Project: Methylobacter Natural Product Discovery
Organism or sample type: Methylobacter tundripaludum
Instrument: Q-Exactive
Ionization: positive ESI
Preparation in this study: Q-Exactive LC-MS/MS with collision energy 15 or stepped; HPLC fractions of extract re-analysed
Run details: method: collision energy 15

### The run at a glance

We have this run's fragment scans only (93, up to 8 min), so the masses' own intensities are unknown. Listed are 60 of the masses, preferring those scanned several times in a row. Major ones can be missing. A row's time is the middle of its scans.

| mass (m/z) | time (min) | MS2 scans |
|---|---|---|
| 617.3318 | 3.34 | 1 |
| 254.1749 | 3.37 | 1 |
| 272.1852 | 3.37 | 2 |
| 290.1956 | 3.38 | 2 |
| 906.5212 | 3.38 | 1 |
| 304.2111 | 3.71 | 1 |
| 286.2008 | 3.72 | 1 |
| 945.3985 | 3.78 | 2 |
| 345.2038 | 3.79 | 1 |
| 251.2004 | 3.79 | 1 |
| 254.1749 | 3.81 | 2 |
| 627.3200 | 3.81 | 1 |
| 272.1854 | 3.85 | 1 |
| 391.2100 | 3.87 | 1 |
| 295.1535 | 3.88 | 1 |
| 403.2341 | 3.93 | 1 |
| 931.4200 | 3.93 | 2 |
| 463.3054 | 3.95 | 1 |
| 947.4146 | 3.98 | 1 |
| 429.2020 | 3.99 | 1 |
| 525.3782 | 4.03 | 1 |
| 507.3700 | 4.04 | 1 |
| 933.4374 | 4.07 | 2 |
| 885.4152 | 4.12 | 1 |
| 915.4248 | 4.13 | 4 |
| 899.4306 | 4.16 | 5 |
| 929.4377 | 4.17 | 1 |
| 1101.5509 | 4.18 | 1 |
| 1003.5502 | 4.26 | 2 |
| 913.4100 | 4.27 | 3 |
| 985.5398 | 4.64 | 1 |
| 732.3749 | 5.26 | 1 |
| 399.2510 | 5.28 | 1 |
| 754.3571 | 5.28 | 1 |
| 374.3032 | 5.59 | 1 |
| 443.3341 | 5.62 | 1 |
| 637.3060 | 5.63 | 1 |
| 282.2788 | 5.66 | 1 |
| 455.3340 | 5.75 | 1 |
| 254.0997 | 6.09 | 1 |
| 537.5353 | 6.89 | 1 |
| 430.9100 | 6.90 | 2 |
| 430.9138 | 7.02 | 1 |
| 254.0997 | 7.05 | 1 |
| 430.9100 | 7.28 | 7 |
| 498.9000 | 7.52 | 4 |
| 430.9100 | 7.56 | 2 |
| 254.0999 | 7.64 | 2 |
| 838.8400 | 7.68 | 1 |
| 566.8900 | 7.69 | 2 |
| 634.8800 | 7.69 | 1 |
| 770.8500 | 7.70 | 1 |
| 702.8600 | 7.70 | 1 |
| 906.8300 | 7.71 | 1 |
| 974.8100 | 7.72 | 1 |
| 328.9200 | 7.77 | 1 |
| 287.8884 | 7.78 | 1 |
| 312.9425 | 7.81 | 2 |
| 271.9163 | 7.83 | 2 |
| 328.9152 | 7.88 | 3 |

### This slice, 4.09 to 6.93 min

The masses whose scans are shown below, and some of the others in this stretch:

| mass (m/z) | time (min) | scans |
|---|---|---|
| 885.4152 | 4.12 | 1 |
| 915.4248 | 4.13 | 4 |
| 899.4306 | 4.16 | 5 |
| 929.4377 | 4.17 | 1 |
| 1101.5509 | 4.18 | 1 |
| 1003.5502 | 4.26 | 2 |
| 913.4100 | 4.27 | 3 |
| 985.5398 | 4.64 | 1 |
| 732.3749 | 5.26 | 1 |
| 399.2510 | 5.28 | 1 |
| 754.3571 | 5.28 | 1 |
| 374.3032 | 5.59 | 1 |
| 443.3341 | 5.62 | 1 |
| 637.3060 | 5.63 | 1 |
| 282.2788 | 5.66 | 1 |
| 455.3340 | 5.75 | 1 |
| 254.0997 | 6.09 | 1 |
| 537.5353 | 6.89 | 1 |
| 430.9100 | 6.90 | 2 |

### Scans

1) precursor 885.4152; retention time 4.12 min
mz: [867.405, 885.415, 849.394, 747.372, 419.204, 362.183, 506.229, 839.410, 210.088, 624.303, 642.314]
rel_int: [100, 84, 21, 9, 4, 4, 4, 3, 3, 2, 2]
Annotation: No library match. No formula scored well. Losses from the precursor: H2O to 867.405, 2 H2O to 849.394.

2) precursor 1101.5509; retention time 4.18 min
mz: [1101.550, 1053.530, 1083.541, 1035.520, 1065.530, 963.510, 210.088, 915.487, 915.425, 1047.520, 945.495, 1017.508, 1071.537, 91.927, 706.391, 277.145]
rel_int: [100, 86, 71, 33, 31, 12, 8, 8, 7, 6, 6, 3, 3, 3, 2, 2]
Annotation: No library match. No formula scored well. Losses from the precursor: H2O to 1083.541, 2 H2O to 1065.530.

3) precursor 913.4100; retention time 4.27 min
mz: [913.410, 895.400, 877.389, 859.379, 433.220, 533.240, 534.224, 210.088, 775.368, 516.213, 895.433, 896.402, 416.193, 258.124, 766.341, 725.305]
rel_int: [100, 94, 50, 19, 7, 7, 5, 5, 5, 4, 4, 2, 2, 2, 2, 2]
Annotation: Ion C46H57N8O12+, likely [M+H]+ of C46H56N8O12; structure open. A better scan would help confirm this.
Annotated peaks:
  913.410 C46H57N8O12+ precursor
  895.400 C46H55N8O11+ loss of H2O
  877.389 C46H53N8O10+ loss of 2 H2O
  859.379 C46H51N8O9+ loss of 3 H2O
  210.088 C9H12N3O3+

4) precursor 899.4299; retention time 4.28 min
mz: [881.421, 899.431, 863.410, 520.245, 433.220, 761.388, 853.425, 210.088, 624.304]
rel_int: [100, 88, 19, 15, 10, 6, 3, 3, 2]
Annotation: Tentative composition C46H59N8O11+.
Annotated peaks:
  899.431 C46H59N8O11+ precursor
  881.421 C46H57N8O10+ loss of H2O
  863.410 C46H55N8O9+ loss of 2 H2O

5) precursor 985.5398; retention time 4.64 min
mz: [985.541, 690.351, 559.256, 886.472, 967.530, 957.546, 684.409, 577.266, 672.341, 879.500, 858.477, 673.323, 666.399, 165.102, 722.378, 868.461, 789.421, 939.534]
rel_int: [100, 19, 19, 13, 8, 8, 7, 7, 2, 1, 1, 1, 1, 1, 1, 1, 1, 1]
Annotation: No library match. No formula scored well. Losses from the precursor: H2O to 967.530, CO to 957.546. Fragments with one fitting formula: 165.102 C9H13N2O+.

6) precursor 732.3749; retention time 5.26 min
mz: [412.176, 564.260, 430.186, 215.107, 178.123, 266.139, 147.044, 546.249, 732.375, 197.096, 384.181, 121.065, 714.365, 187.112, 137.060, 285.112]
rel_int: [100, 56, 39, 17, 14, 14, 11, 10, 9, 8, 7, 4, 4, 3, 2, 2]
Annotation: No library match. Candidate ion formulas, none certain: C42H54NO10+, score 0.67. Top candidate: [M+H]+ of C42H53NO10. Assuming C42H54NO10+: fragment formulas: 564.260 C32H38NO8+, 546.249 C32H36NO7+, 430.186 C23H28NO7+, 412.176 C23H26NO6+, 384.181 C22H26NO5+, 266.139 C14H20NO4+, 215.107 C14H15O2+, 197.096 C14H13O+, 178.123 C11H16NO+, 147.044 C9H7O2+, 121.065 C8H9O+.

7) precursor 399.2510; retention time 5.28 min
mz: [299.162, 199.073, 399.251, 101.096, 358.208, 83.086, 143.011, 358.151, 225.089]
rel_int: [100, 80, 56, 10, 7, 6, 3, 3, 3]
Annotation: [M+H]+ of Tri(butoxyethyl)phosphate (C18H39O7P); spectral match. C(CC)COCCOP(=O)(OCCOCCCC)OCCOCCCC The spectrum does not separate it from CCCCOC(C)OP(=O)(OC(C)OCCCC)OC(C)OCCCC. (Organic acids and derivatives > Organic phosphoric acids and derivatives).
Annotated peaks:
  399.251 C18H40O7P+ precursor
  299.162 C12H28O6P+ loss of C6H12O
  225.089 C8H18O5P+ loss of C10H22O2
  199.073 C6H16O5P+
  143.011 C2H8O5P+
  101.096 C6H13O+
  83.086 C6H11+

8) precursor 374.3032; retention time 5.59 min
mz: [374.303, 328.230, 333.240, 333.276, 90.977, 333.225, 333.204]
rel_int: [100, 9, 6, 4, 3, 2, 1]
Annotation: Composition C22H41NNaO2+; not identified further. This ion alone may not settle the call.

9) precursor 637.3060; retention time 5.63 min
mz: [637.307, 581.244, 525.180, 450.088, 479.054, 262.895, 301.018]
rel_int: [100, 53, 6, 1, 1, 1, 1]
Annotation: Tentatively CC(C)(C)c1ccc(OP2(=O)OCC3(CO2)COP(=O)(Oc2ccc(C(C)(C)C)cc2C(C)(C)C)OC3)c(C(C)(C)C)c1 (C33H50O8P2, [M+H]+). A better scan would help confirm this.
Annotated peaks:
  637.307 C33H51O8P2+ precursor
  581.244 C29H43O8P2+ loss of C4H8
  525.180 C25H35O8P2+ loss of C8H16
Structure candidates for C33H50O8P2 [M+H]+, most likely first:
  0.60 CC(C)(C)c1ccc(OP2(=O)OCC3(CO2)COP(=O)(Oc2ccc(C(C)(C)C)cc2C(C)(C)C)OC3)c(C(C)(C)C)c1
  0.40 not listed

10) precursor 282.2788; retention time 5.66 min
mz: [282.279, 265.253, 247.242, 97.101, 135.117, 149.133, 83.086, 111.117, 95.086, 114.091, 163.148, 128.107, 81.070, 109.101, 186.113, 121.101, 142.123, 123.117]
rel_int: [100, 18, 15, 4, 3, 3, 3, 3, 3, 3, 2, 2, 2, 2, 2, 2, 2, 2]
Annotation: Tentatively the lipid FA 18:1 amide (C18H35NO, [M+H]+).
Annotated peaks:
  282.279 C18H36NO+ precursor
  265.253 C18H33O+ loss of NH3
  247.242 C18H31+ loss of H2O + NH3
  149.133 C11H17+
  142.123 C8H16NO+ loss of C10H20
  135.117 C10H15+
  128.107 C7H14NO+ loss of C11H22
  123.117 C9H15+ loss of C9H21NO
  121.101 C9H13+
  114.091 C6H12NO+ loss of C12H24
  111.117 C8H15+ loss of C10H21NO
  109.101 C8H13+ loss of C10H23NO
  97.101 C7H13+ loss of C11H23NO
  95.086 C7H11+ loss of C11H25NO
  83.086 C6H11+ loss of C12H25NO
  81.070 C6H9+

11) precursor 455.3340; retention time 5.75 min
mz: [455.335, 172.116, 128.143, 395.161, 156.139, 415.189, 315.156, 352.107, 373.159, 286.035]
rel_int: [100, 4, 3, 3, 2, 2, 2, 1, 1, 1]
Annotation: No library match. No formula scored well. Fragments with one fitting formula: 156.139 C9H18NO+, 128.143 C8H18N+.

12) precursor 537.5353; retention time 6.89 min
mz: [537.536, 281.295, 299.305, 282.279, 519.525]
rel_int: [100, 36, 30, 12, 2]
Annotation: Ion C34H69N2O2+, likely [M+H]+ of C34H68N2O2; structure open. Class: Fatty Acyls.
Annotated peaks:
  537.536 C34H69N2O2+ precursor
  519.525 C34H67N2O+ loss of H2O
  299.305 C18H39N2O+
  282.279 C18H36NO+
  281.295 C18H37N2+
Structure candidates for C34H68N2O2 [M+H]+, most likely first:
  0.46 N-[2-(hexadecanoylamino)ethyl]hexadecanamide, CCCCCCCCCCCCCCCC(=O)NCCNC(=O)CCCCCCCCCCCCCCC
  0.03 2-hexyl-N-[2-(2-hexyldecanoylamino)ethyl]decanamide, CCCCCCCCC(CCCCCC)C(=O)NCCNC(=O)C(CCCCCC)CCCCCCCC
  0.51 not listed

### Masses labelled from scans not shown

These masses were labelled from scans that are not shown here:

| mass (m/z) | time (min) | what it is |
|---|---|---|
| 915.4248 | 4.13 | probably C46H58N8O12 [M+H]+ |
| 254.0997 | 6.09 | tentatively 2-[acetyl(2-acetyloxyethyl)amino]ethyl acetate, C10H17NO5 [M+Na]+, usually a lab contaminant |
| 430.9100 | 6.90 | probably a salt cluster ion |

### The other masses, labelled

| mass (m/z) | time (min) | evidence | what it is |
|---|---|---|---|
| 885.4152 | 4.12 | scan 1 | unlabelled |
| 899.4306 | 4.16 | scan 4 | tentatively C46H59N8O11+ |
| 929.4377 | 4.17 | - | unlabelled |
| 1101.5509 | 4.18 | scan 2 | unlabelled |
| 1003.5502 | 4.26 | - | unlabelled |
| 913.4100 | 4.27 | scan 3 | probably C46H56N8O12 [M+H]+ |
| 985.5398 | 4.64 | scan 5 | unlabelled |
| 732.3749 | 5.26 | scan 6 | unlabelled |
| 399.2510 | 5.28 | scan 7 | putatively Tri(butoxyethyl)phosphate or an isomer, C18H39O7P [M+H]+, usually a lab contaminant |
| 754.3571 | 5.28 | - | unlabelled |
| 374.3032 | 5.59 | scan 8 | probably C22H41NNaO2+ |
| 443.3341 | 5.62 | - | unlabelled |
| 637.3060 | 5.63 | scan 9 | tentatively CC(C)(C)c1ccc(OP2(=O)OCC3(CO2)COP(=O)(Oc2ccc(C(C)(C)C)cc2C(C)(C)C)OC3)c(C(C)(C)C)c1, C33H50O8P2 [M+H]+, usually a lab contaminant |
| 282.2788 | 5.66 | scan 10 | tentatively FA 18:1 amide, C18H35NO [M+H]+, usually a lab contaminant |
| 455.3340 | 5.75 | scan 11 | unlabelled |
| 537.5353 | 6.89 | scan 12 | probably C34H68N2O2 [M+H]+ |